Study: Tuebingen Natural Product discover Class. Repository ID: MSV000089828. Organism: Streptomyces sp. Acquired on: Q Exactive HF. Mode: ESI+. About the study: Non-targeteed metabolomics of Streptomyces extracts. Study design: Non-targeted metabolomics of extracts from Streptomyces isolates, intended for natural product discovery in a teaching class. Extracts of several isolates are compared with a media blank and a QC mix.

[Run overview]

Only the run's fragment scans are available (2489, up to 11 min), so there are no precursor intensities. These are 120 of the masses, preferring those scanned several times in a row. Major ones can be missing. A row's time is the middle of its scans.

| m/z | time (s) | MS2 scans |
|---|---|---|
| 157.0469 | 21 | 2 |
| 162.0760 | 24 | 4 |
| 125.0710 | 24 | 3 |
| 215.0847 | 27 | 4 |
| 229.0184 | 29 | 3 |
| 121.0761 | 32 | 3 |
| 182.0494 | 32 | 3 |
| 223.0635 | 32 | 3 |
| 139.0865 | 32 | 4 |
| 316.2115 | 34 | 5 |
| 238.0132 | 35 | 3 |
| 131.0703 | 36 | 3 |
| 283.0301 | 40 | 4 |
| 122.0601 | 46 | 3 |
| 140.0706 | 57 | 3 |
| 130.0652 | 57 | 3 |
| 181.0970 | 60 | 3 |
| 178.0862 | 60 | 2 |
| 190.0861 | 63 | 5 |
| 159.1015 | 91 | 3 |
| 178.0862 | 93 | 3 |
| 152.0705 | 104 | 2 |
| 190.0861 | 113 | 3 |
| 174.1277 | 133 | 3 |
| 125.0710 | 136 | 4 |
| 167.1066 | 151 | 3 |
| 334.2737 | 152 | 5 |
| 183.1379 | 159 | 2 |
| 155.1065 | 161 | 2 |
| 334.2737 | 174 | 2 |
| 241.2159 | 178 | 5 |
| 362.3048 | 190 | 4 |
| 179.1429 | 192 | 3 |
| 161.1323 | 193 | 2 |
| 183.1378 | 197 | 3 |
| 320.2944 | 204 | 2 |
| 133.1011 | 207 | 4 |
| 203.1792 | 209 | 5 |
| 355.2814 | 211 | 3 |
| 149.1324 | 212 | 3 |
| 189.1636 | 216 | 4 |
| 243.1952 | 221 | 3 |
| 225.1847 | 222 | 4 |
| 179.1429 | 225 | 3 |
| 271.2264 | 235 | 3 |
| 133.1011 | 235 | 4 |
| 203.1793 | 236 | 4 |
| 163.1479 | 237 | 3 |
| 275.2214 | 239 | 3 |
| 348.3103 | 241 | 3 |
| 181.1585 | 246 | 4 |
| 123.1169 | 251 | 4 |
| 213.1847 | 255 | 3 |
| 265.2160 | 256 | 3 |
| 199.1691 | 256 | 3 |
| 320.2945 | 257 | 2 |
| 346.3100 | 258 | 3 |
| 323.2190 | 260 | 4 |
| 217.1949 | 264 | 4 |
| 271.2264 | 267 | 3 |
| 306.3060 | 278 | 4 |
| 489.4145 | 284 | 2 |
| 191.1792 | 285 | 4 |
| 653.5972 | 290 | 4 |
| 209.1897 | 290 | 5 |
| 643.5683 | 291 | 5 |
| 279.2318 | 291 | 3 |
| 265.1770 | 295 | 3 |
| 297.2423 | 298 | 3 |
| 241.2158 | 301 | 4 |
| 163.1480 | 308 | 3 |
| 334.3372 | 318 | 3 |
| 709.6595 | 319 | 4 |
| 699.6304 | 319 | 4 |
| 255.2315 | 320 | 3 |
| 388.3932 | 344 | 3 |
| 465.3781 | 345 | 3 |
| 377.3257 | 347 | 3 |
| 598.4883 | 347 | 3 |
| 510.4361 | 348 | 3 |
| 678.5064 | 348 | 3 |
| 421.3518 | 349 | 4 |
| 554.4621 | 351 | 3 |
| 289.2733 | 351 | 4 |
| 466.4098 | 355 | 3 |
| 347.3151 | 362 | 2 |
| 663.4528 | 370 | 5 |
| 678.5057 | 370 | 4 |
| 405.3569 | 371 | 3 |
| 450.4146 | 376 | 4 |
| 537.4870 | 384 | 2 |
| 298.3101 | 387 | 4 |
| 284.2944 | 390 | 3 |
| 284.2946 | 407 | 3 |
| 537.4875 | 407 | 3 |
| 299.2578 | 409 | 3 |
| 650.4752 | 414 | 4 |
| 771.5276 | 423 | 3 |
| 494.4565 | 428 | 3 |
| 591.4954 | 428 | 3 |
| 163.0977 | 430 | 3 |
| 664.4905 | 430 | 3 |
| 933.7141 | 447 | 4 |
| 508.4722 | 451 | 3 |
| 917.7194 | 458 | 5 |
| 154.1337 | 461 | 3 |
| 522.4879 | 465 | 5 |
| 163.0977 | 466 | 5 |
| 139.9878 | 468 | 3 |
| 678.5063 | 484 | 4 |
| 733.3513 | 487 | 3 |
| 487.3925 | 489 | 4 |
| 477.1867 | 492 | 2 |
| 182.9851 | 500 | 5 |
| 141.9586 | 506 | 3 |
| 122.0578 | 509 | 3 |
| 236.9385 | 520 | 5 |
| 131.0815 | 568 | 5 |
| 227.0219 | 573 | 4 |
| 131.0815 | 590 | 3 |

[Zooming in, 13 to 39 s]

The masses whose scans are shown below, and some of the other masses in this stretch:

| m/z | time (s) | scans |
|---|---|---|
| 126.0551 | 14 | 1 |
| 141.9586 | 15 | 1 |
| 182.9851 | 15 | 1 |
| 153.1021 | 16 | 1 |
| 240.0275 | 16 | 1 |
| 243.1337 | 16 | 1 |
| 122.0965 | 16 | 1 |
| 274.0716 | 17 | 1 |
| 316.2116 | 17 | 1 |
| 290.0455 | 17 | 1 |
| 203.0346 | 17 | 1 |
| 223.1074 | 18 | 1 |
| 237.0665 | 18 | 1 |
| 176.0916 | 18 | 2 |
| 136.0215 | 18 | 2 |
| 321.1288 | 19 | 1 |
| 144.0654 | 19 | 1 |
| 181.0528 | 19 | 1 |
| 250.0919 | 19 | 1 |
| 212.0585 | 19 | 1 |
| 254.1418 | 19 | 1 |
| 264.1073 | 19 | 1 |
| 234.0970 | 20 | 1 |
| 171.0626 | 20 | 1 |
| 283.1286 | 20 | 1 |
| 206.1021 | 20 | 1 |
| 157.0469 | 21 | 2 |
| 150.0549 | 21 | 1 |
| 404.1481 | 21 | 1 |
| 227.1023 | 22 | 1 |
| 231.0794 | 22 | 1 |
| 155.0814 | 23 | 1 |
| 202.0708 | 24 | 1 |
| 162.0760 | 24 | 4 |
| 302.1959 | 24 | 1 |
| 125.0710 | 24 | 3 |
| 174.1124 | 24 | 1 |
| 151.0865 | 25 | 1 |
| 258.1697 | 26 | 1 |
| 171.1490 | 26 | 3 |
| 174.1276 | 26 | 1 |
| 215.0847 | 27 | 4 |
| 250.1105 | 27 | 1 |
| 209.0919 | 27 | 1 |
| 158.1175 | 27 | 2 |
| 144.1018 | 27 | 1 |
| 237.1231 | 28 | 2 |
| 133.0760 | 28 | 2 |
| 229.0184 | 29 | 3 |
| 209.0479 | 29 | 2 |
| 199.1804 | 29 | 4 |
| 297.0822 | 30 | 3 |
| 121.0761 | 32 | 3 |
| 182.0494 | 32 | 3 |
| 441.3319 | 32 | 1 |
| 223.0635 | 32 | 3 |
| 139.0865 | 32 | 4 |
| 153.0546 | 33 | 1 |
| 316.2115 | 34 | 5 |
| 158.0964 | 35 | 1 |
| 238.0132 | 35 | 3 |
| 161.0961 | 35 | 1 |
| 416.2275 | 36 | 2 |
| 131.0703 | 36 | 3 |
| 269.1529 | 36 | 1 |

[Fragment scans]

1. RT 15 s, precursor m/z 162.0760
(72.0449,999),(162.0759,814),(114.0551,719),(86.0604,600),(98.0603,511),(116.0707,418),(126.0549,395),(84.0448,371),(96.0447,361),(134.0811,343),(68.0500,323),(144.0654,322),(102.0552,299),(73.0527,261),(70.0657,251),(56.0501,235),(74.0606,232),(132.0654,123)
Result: The ion is C6H12NO4+.
Annotated peaks:
- 162.0759 precursor
- 144.0654 C6H10NO3+ (loss of H2O)
- 134.0811 C5H12NO3+ (loss of CO)
- 132.0654 C5H10NO3+ (loss of CH2O)
- 126.0549 C6H8NO2+ (loss of 2 H2O)
- 116.0707 C5H10NO2+ (loss of CH2O2)
- 114.0551 C5H8NO2+ (loss of CH4O2)
- 102.0552 C4H8NO2+ (loss of C2H4O2)
- 98.0603 C5H8NO+ (loss of CH2O2 + H2O)
- 96.0447 C5H6NO+
- 86.0604 C4H8NO+ (loss of C2H4O3)
- 84.0448 C4H6NO+ (loss of C2H6O3)
- 74.0606 C3H8NO+ (loss of C3H4O3)
- 72.0449 C3H6NO+ (loss of C3H6O3)
- 70.0657 C4H8N+ (loss of C2H4O4)
- 68.0500 C4H6N+ (loss of C2H6O4)
- 56.0501 C3H6N+ (loss of C3H6O4)

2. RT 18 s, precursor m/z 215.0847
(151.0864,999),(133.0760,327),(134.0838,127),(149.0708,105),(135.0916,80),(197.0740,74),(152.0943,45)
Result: Best ion formula, uncertain: C9H15N2O2S+.
Annotated peaks:
- 197.0740 C9H13N2OS+ (loss of H2O)
- 151.0864 C8H11N2O+ (loss of CH4OS)
- 149.0708 C8H9N2O+
- 135.0916 C8H11N2+ (loss of CH4O2S)
- 134.0838 C8H10N2+•
- 133.0760 C8H9N2+

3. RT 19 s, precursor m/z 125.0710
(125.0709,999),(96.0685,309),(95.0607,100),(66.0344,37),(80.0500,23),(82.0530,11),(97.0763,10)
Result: The ion is C6H9N2O+.
Annotated peaks:
- 125.0709 precursor
- 95.0607 C5H7N2+ (loss of CH2O)
- 80.0500 C5H6N+ (loss of CH3NO)
- 66.0344 C4H4N+ (loss of C2H5NO)

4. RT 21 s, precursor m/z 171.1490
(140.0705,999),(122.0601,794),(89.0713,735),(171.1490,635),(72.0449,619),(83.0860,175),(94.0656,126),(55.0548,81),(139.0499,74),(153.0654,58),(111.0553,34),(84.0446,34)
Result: Ion C9H19N2O+, likely [M+H]+ of C9H18N2O; structure open.

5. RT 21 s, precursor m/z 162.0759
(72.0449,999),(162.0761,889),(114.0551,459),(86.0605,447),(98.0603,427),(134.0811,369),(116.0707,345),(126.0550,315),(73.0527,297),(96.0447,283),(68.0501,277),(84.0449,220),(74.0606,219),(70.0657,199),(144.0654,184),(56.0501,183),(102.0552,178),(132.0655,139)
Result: The ion is C6H12NO4+.
Annotated peaks:
- 162.0761 precursor
- 144.0654 C6H10NO3+ (loss of H2O)
- 134.0811 C5H12NO3+ (loss of CO)
- 132.0655 C5H10NO3+ (loss of CH2O)
- 126.0550 C6H8NO2+ (loss of 2 H2O)
- 116.0707 C5H10NO2+ (loss of CH2O2)
- 114.0551 C5H8NO2+ (loss of CH4O2)
- 102.0552 C4H8NO2+ (loss of C2H4O2)
- 98.0603 C5H8NO+ (loss of CH2O2 + H2O)
- 96.0447 C5H6NO+
- 86.0605 C4H8NO+ (loss of C2H4O3)
- 84.0449 C4H6NO+ (loss of C2H6O3)
- 74.0606 C3H8NO+ (loss of C3H4O3)
- 72.0449 C3H6NO+ (loss of C3H6O3)
- 70.0657 C4H8N+ (loss of C2H4O4)
- 68.0501 C4H6N+ (loss of C2H6O4)
- 56.0501 C3H6N+ (loss of C3H6O4)

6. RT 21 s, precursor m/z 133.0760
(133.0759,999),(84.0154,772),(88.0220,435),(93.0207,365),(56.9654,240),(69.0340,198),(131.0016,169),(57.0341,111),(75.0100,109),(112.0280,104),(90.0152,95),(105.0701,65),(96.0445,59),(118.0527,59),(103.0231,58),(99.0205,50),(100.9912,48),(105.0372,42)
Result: Best ion formula, uncertain: C8H9N2+. This ion alone may not settle the call. Some main peaks are unassigned, so the spectrum may be mixed.

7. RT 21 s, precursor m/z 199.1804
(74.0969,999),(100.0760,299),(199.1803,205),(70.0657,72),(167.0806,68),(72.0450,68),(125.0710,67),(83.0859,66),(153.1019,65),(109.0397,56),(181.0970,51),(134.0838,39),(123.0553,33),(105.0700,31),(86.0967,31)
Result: Ion C11H23N2O+, likely [M+H]+ of C11H22N2O; structure open. Class: Organic carbonic acids and derivatives.
Annotated peaks:
- 199.1803 precursor
- 100.0760 C5H10NO+ (loss of C6H13N)
- 83.0859 C6H11+ (loss of C5H12N2O)
- 74.0969 C4H12N+ (loss of C7H11NO)
- 72.0450 C3H6NO+ (loss of C8H17N)
- 70.0657 C4H8N+ (loss of C7H15NO)
Possible structures for C11H22N2O [M+H]+ (probability):
- 3-cyclohexyl-1,1-diethylurea, CCN(CC)C(=O)NC1CCCCC1 (0.39)
- 3-(cyclopentylmethyl)-1,1-diethylurea, CCN(CC)C(=O)NCC1CCCC1 (0.03)
- something else (0.58)

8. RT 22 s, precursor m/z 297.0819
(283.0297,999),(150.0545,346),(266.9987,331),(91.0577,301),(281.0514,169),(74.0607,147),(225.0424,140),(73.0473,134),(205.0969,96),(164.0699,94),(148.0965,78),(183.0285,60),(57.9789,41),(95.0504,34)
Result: Probably not a sample metabolite as such: iron adduct ion, FeC10H25O4S+.

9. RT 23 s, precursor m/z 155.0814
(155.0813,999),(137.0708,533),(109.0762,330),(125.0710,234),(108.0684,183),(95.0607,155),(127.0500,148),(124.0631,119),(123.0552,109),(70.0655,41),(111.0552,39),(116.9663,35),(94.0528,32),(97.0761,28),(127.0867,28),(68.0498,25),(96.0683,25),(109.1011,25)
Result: The ion is C7H11N2O2+. Class: Diazines.
Annotated peaks:
- 155.0813 precursor
- 137.0708 C7H9N2O+ (loss of H2O)
- 127.0867 C6H11N2O+ (loss of CO)
- 127.0500 C5H7N2O2+ (loss of C2H4)
- 125.0710 C6H9N2O+ (loss of CH2O)
- 124.0631 C6H8N2O+•
- 123.0552 C6H7N2O+ (loss of CH4O)
- 111.0552 C5H7N2O+ (loss of C2H4O)
- 109.0762 C6H9N2+ (loss of CH2O2)
- 108.0684 C6H8N2+•
- 97.0761 C5H9N2+ (loss of C2H2O2)
- 95.0607 C5H7N2+ (loss of C2H4O2)
- 70.0655 C4H8N+ (loss of C3H3NO2)
- 68.0498 C4H6N+ (loss of C3H5NO2)

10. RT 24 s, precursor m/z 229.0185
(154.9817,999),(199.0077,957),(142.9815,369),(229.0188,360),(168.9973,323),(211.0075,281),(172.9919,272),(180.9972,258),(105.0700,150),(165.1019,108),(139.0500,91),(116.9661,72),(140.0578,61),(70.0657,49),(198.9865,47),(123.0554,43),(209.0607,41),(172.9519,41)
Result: Losses from the precursor: H2O to 211.0075, CH2O to 199.0077, C2H4O2 to 168.9973. By mass alone: 105.0700 C8H9+. No confident formula. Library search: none.

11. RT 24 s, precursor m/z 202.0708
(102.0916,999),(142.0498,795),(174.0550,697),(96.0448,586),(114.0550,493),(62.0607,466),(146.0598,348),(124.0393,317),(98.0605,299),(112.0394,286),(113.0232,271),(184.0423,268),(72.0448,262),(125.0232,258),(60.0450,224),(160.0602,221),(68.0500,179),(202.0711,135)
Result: The ion is C8H12NO5+.
Annotated peaks:
- 202.0711 precursor
- 160.0602 C6H10NO4+ (loss of C2H2O)
- 142.0498 C6H8NO3+ (loss of C2H4O2)
- 125.0232 C6H5O3+ (loss of C2H7NO2)
- 124.0393 C6H6NO2+ (loss of C2H6O3)
- 114.0550 C5H8NO2+ (loss of C3H4O3)
- 113.0232 C5H5O3+ (loss of C3H7NO2)
- 112.0394 C5H6NO2+ (loss of C3H6O3)
- 102.0916 C5H12NO+ (loss of C3O4)
- 98.0605 C5H8NO+ (loss of C3H4O4)
- 96.0448 C5H6NO+ (loss of C3H6O4)
- 72.0448 C3H6NO+ (loss of C5H6O4)
- 68.0500 C4H6N+ (loss of C4H6O5)
- 62.0607 C2H8NO+ (loss of C6H4O4)
- 60.0450 C2H6NO+ (loss of C6H6O4)
Possible structures (probability):
- CC(=O)NC1C(=O)OC(CO)C(O)C1O as [M+H-H2O]+ (0.28)
- CC(=O)NC1=CC(O)C(CO)OC1=O as [M+H]+ (0.12)
- CC(=O)NC1C2OCC(O2)C2OC12O as [M+H]+ (0.05)
- something else (0.55)

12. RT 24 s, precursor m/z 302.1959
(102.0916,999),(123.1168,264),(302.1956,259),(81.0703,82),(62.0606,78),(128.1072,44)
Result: Tentatively CC1(C)CC(OC(=O)CCC(=O)O)CC(C)(C)N1CCO (C15H27NO5, [M+H]+).
Annotated peaks:
- 302.1956 precursor
- 128.1072 C7H14NO+ (loss of C8H14O4)
- 123.1168 C9H15+ (loss of C6H13NO5)
- 102.0916 C5H12NO+
- 81.0703 C6H9+
- 62.0606 C2H8NO+
Possible structures for C15H27NO5 [M+H]+ (probability):
- CC1(C)CC(OC(=O)CCC(=O)O)CC(C)(C)N1CCO (0.64)
- CC1(C)CC(O)CC(C)(C)N1CCOC(=O)CCC(=O)O (0.05)
- CCON1C(C)(C)CC(OC(=O)CCC(=O)O)CC1(C)C (0.04)
- CC(O)N1C(C)(C)CC(OC(=O)CCC(=O)O)CC1(C)C (0.03)
- something else (0.24)

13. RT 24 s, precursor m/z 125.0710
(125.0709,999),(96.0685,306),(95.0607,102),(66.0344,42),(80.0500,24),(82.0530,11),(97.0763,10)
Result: The ion is C6H9N2O+.
Annotated peaks:
- 125.0709 precursor
- 95.0607 C5H7N2+ (loss of CH2O)
- 80.0500 C5H6N+ (loss of CH3NO)
- 66.0344 C4H4N+ (loss of C2H5NO)

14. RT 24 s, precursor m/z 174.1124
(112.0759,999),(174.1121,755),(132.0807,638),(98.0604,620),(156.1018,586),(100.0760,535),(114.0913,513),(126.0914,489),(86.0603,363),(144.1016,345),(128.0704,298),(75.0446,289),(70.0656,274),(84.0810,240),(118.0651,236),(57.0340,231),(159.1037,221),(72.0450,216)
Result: Ion C8H16NO3+, likely [M+H]+ of C8H15NO3; structure open.
Annotated peaks:
- 174.1121 precursor
- 156.1018 C8H14NO2+ (loss of H2O)
- 144.1016 C7H14NO2+ (loss of CH2O)
- 128.0704 C6H10NO2+ (loss of C2H6O)
- 126.0914 C7H12NO+ (loss of CH4O2)
- 114.0913 C6H12NO+ (loss of C2H4O2)
- 112.0759 C6H10NO+ (loss of C2H6O2)
- 100.0760 C5H10NO+ (loss of C3H6O2)
- 98.0604 C5H8NO+ (loss of C3H8O2)
- 86.0603 C4H8NO+ (loss of C4H8O2)
- 84.0810 C5H10N+ (loss of C3H6O3)
- 75.0446 C3H7O2+ (loss of C5H9NO)
- 72.0450 C3H6NO+ (loss of C5H10O2)
- 70.0656 C4H8N+ (loss of C4H8O3)
- 57.0340 C3H5O+ (loss of C5H11NO2)

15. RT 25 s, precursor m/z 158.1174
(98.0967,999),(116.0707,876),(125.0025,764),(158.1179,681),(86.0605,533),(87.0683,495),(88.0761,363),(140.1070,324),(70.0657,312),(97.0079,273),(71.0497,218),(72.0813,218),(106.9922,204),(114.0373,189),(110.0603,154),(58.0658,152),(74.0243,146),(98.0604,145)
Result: Ion C8H16NO2+, likely [M+H]+ of C8H15NO2; structure open.
Annotated peaks:
- 158.1179 precursor
- 140.1070 C8H14NO+ (loss of H2O)
- 116.0707 C5H10NO2+ (loss of C3H6)
- 110.0603 C6H8NO+
- 98.0967 C6H12N+ (loss of C2H4O2)
- 98.0604 C5H8NO+ (loss of C3H8O)
- 88.0761 C4H10NO+ (loss of C4H6O)
- 86.0605 C4H8NO+ (loss of C4H8O)
- 74.0243 C2H4NO2+ (loss of C6H12)
- 72.0813 C4H10N+ (loss of C4H6O2)
- 71.0497 C4H7O+ (loss of C4H9NO)
- 70.0657 C4H8N+ (loss of C4H8O2)
- 58.0658 C3H8N+ (loss of C5H8O2)

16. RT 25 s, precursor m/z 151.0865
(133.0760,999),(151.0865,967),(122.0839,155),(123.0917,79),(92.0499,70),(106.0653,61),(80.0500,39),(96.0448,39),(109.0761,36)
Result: The ion is C8H11N2O+.
Annotated peaks:
- 151.0865 precursor
- 133.0760 C8H9N2+ (loss of H2O)
- 123.0917 C7H11N2+ (loss of CO)
- 122.0839 C7H10N2+•
- 106.0653 C7H8N+ (loss of CH3NO)
- 92.0499 C6H6N+ (loss of C2H5NO)

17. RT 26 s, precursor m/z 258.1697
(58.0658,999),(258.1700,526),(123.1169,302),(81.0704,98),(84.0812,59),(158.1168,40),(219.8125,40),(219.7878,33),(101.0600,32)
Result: Ion C13H24NO4+, likely [M+H]+ of C13H23NO4; structure open.
Annotated peaks:
- 258.1700 precursor
- 123.1169 C9H15+ (loss of C4H9NO4)
- 84.0812 C5H10N+ (loss of C8H14O4)
- 81.0704 C6H9+ (loss of C7H15NO4)
- 58.0658 C3H8N+
Possible structures for C13H23NO4 [M+H]+ (probability):
- 4-oxo-4-(2,2,6,6-tetramethylpiperidin-4-yl)oxybutanoic acid, CC1(C)CC(OC(=O)CCC(=O)O)CC(C)(C)N1 (0.39)
- COC(=O)CC(=O)OC1CC(C)(C)NC(C)(C)C1 (0.07)
- something else (0.54)

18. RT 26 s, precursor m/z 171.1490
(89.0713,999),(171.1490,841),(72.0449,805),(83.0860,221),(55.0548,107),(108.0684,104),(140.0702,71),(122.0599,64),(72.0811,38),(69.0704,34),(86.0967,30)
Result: Ion C9H19N2O+, likely [M+H]+ of C9H18N2O; structure open.
Annotated peaks:
- 171.1490 precursor
- 89.0713 C3H9N2O+ (loss of C6H10)
- 83.0860 C6H11+ (loss of C3H8N2O)
- 72.0449 C3H6NO+ (loss of C6H13N)
- 55.0548 C4H7+ (loss of C5H12N2O)
Possible structures for C9H18N2O [M+H]+ (probability):
- 3-Cyclohexyl-1,1-dimethylurea, CN(C)C(=O)NC1CCCCC1 (0.37)
- something else (0.63)

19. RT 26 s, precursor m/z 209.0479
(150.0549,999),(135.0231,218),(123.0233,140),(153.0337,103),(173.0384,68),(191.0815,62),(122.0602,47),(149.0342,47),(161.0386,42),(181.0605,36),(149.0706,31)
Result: Reads as inorganic or metal-containing ion. A better scan would help confirm this.

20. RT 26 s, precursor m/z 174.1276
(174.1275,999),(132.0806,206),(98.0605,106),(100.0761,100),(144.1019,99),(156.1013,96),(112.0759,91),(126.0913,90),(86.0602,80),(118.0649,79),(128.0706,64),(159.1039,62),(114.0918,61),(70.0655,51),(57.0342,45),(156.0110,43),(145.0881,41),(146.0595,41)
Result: Ion C12H16N+, likely [M+H]+ of C12H15N; structure open.

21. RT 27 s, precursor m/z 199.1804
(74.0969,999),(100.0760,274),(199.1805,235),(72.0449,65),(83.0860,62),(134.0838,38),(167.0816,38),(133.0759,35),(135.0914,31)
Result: Ion C11H23N2O+, likely [M+H]+ of C11H22N2O; structure open. Class: Organic carbonic acids and derivatives.
Annotated peaks:
- 199.1805 precursor
- 100.0760 C5H10NO+ (loss of C6H13N)
- 83.0860 C6H11+ (loss of C5H12N2O)
- 74.0969 C4H12N+ (loss of C7H11NO)
- 72.0449 C3H6NO+ (loss of C8H17N)
Possible structures for C11H22N2O [M+H]+ (probability):
- 3-cyclohexyl-1,1-diethylurea, CCN(CC)C(=O)NC1CCCCC1 (0.20)
- something else (0.80)

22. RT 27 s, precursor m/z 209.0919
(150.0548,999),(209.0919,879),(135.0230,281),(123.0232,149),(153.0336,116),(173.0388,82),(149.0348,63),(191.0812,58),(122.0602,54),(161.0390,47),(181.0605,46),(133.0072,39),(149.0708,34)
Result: The ion is C10H13N2O3+.
Annotated peaks:
- 209.0919 precursor
- 191.0812 C10H11N2O2+ (loss of H2O)
- 181.0605 C8H9N2O3+ (loss of C2H4)
- 150.0548 C8H8NO2+ (loss of C2H5NO)
- 149.0348 C7H5N2O2+ (loss of C3H8O)
- 122.0602 C7H8NO+ (loss of C3H5NO2)

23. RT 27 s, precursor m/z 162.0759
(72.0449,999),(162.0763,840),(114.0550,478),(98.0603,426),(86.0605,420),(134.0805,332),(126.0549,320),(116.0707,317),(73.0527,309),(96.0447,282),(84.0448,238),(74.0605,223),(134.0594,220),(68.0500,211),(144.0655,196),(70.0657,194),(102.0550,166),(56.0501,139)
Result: The ion is C6H12NO4+.
Annotated peaks:
- 162.0763 precursor
- 144.0655 C6H10NO3+ (loss of H2O)
- 134.0805 C5H12NO3+ (loss of CO)
- 126.0549 C6H8NO2+ (loss of 2 H2O)
- 116.0707 C5H10NO2+ (loss of CH2O2)
- 114.0550 C5H8NO2+ (loss of CH4O2)
- 102.0550 C4H8NO2+ (loss of C2H4O2)
- 98.0603 C5H8NO+ (loss of CH2O2 + H2O)
- 96.0447 C5H6NO+
- 86.0605 C4H8NO+ (loss of C2H4O3)
- 84.0448 C4H6NO+ (loss of C2H6O3)
- 74.0605 C3H8NO+ (loss of C3H4O3)
- 72.0449 C3H6NO+ (loss of C3H6O3)
- 70.0657 C4H8N+ (loss of C2H4O4)
- 68.0500 C4H6N+ (loss of C2H6O4)
- 56.0501 C3H6N+ (loss of C3H6O4)

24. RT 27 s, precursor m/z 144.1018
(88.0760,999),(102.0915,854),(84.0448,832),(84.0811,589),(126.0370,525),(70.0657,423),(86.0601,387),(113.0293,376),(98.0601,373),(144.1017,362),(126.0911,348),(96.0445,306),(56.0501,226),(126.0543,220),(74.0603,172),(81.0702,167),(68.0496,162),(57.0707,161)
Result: The ion is C7H14NO2+.
Annotated peaks:
- 144.1017 precursor
- 126.0911 C7H12NO+ (loss of H2O)
- 102.0915 C5H12NO+ (loss of C2H2O)
- 98.0601 C5H8NO+ (loss of C2H6O)
- 96.0445 C5H6NO+
- 88.0760 C4H10NO+ (loss of C3H4O)
- 86.0601 C4H8NO+ (loss of C3H6O)
- 84.0811 C5H10N+ (loss of C2H4O2)
- 84.0448 C4H6NO+ (loss of C3H8O)
- 81.0702 C6H9+ (loss of CH5NO2)
- 74.0603 C3H8NO+ (loss of C4H6O)
- 70.0657 C4H8N+ (loss of C3H6O2)
- 68.0496 C4H6N+ (loss of C3H8O2)
- 57.0707 C4H9+ (loss of C3H5NO2)
- 56.0501 C3H6N+ (loss of C4H8O2)

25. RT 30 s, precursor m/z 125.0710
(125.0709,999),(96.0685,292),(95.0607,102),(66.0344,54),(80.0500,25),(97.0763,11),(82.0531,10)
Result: The ion is C6H9N2O+.
Annotated peaks:
- 125.0709 precursor
- 95.0607 C5H7N2+ (loss of CH2O)
- 80.0500 C5H6N+ (loss of CH3NO)
- 66.0344 C4H4N+ (loss of C2H5NO)

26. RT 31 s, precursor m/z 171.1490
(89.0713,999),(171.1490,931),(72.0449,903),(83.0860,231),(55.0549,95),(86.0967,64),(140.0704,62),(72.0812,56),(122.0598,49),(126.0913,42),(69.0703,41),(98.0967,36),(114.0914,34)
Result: Ion C9H19N2O+, likely [M+H]+ of C9H18N2O; structure open.
Annotated peaks:
- 171.1490 precursor
- 126.0913 C7H12NO+ (loss of C2H7N)
- 89.0713 C3H9N2O+ (loss of C6H10)
- 86.0967 C5H12N+ (loss of C4H7NO)
- 83.0860 C6H11+ (loss of C3H8N2O)
- 72.0812 C4H10N+ (loss of C5H9NO)
- 72.0449 C3H6NO+ (loss of C6H13N)
- 69.0703 C5H9+ (loss of C4H10N2O)
- 55.0549 C4H7+ (loss of C5H12N2O)
Possible structures for C9H18N2O [M+H]+ (probability):
- 3-Cyclohexyl-1,1-dimethylurea, CN(C)C(=O)NC1CCCCC1 (0.38)
- something else (0.62)

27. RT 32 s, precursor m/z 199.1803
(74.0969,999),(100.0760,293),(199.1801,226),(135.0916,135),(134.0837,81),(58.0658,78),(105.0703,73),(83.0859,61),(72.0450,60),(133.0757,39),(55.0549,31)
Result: Ion C11H23N2O+, likely [M+H]+ of C11H22N2O; structure open. Class: Organic carbonic acids and derivatives.
Annotated peaks:
- 199.1801 precursor
- 105.0703 C8H9+
- 100.0760 C5H10NO+ (loss of C6H13N)
- 83.0859 C6H11+ (loss of C5H12N2O)
- 74.0969 C4H12N+ (loss of C7H11NO)
- 72.0450 C3H6NO+ (loss of C8H17N)
- 58.0658 C3H8N+ (loss of C8H15NO)
Possible structures for C11H22N2O [M+H]+ (probability):
- 3-cyclohexyl-1,1-diethylurea, CCN(CC)C(=O)NC1CCCCC1 (0.20)
- something else (0.80)

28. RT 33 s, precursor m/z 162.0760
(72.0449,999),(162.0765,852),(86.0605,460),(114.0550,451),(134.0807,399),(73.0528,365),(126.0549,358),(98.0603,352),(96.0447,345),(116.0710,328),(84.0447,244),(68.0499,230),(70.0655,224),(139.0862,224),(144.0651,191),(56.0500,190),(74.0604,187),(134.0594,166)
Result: The ion is C6H12NO4+.
Annotated peaks:
- 162.0765 precursor
- 144.0651 C6H10NO3+ (loss of H2O)
- 134.0807 C5H12NO3+ (loss of CO)
- 126.0549 C6H8NO2+ (loss of 2 H2O)
- 116.0710 C5H10NO2+ (loss of CH2O2)
- 114.0550 C5H8NO2+ (loss of CH4O2)
- 98.0603 C5H8NO+ (loss of CH2O2 + H2O)
- 96.0447 C5H6NO+
- 86.0605 C4H8NO+ (loss of C2H4O3)
- 84.0447 C4H6NO+ (loss of C2H6O3)
- 74.0604 C3H8NO+ (loss of C3H4O3)
- 72.0449 C3H6NO+ (loss of C3H6O3)
- 70.0655 C4H8N+ (loss of C2H4O4)
- 68.0499 C4H6N+ (loss of C2H6O4)
- 56.0500 C3H6N+ (loss of C3H6O4)

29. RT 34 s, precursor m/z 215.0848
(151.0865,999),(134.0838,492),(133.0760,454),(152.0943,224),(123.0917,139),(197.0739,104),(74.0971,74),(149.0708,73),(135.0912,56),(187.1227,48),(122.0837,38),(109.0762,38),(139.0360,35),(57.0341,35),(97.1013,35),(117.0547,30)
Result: Best ion formula, uncertain: C9H15N2O2S+.
Annotated peaks:
- 197.0739 C9H13N2OS+ (loss of H2O)
- 152.0943 C8H12N2O+•
- 151.0865 C8H11N2O+ (loss of CH4OS)
- 149.0708 C8H9N2O+
- 135.0912 C8H11N2+ (loss of CH4O2S)
- 134.0838 C8H10N2+•
- 133.0760 C8H9N2+
- 123.0917 C7H11N2+ (loss of C2H4O2S)
- 74.0971 C4H12N+ (loss of C5H3NO2S)

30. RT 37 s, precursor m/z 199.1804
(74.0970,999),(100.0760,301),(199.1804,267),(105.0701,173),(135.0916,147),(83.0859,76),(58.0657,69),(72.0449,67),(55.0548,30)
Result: Ion C11H23N2O+, likely [M+H]+ of C11H22N2O; structure open. Class: Organic carbonic acids and derivatives.
Annotated peaks:
- 199.1804 precursor
- 105.0701 C8H9+
- 100.0760 C5H10NO+ (loss of C6H13N)
- 83.0859 C6H11+ (loss of C5H12N2O)
- 74.0970 C4H12N+ (loss of C7H11NO)
- 72.0449 C3H6NO+ (loss of C8H17N)
- 58.0657 C3H8N+ (loss of C8H15NO)
Possible structures for C11H22N2O [M+H]+ (probability):
- 3-cyclohexyl-1,1-diethylurea, CCN(CC)C(=O)NC1CCCCC1 (0.20)
- something else (0.80)

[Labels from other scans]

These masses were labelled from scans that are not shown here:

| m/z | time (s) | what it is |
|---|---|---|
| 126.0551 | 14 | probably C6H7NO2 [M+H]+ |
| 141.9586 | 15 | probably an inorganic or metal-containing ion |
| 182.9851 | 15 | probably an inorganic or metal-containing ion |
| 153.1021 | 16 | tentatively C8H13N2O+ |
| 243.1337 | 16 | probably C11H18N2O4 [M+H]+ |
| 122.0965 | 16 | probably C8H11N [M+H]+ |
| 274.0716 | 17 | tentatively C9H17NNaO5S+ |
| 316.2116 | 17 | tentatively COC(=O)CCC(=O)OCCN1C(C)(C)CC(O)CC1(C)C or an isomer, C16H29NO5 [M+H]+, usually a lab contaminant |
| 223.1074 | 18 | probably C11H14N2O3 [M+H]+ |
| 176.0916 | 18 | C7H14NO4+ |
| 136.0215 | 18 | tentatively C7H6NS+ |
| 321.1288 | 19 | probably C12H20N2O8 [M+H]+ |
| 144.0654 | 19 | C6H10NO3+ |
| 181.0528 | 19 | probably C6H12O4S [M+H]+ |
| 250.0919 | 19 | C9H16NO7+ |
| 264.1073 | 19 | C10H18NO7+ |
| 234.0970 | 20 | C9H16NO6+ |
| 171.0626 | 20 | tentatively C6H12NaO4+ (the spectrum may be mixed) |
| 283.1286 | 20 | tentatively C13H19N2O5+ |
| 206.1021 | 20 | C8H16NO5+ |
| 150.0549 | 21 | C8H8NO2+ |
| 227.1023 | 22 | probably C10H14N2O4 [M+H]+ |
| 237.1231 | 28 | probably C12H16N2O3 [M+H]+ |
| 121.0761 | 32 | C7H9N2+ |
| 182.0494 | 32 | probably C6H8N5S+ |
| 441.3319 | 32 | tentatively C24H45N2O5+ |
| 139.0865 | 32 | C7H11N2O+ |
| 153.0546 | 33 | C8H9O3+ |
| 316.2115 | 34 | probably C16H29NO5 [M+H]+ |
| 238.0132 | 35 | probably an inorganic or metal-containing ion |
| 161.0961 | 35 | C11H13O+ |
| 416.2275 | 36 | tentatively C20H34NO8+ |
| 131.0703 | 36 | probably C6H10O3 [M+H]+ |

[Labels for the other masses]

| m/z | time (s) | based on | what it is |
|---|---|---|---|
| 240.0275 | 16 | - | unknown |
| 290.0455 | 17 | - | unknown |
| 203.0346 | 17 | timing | probably [M+Na]+ of the molecule that gives 181.0528 (C6H12O4S) |
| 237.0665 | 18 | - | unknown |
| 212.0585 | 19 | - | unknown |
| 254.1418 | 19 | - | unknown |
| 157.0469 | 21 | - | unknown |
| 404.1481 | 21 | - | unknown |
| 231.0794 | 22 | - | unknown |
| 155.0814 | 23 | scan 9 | C7H11N2O2+ |
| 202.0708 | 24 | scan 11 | C8H12NO5+ |
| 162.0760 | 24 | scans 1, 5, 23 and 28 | C6H12NO4+ |
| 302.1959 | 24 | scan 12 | tentatively CC1(C)CC(OC(=O)CCC(=O)O)CC(C)(C)N1CCO, C15H27NO5 [M+H]+, usually a lab contaminant |
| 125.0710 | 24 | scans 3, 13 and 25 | C6H9N2O+ |
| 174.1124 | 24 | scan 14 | probably C8H15NO3 [M+H]+ |
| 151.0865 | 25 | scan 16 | C8H11N2O+ |
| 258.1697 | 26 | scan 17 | probably C13H23NO4 [M+H]+ |
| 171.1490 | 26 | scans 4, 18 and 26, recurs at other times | probably C9H18N2O [M+H]+ (perhaps background, or a peak's tail) |
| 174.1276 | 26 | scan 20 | probably C12H15N [M+H]+ |
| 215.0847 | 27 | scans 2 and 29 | tentatively C9H15N2O2S+ |
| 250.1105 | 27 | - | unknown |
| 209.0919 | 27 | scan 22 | C10H13N2O3+ |
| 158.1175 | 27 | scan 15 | probably C8H15NO2 [M+H]+ |
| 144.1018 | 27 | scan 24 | C7H14NO2+ |
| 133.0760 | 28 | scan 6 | tentatively C8H9N2+ (the spectrum may be mixed) |
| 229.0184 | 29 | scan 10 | unknown |
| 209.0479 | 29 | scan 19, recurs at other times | probably an inorganic or metal-containing ion (perhaps background, or a peak's tail) |
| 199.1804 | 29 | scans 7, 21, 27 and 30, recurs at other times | probably C11H22N2O [M+H]+ (perhaps background, or a peak's tail) |
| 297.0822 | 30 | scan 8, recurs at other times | probably an iron adduct ion (perhaps background, or a peak's tail) |
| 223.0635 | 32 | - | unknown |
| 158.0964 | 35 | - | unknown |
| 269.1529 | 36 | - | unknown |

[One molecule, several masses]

- At 19 s, 2 masses probably come from one molecule, C6H12O4S: 181.0528 [M+H]+ and 203.0346 [M+Na]+.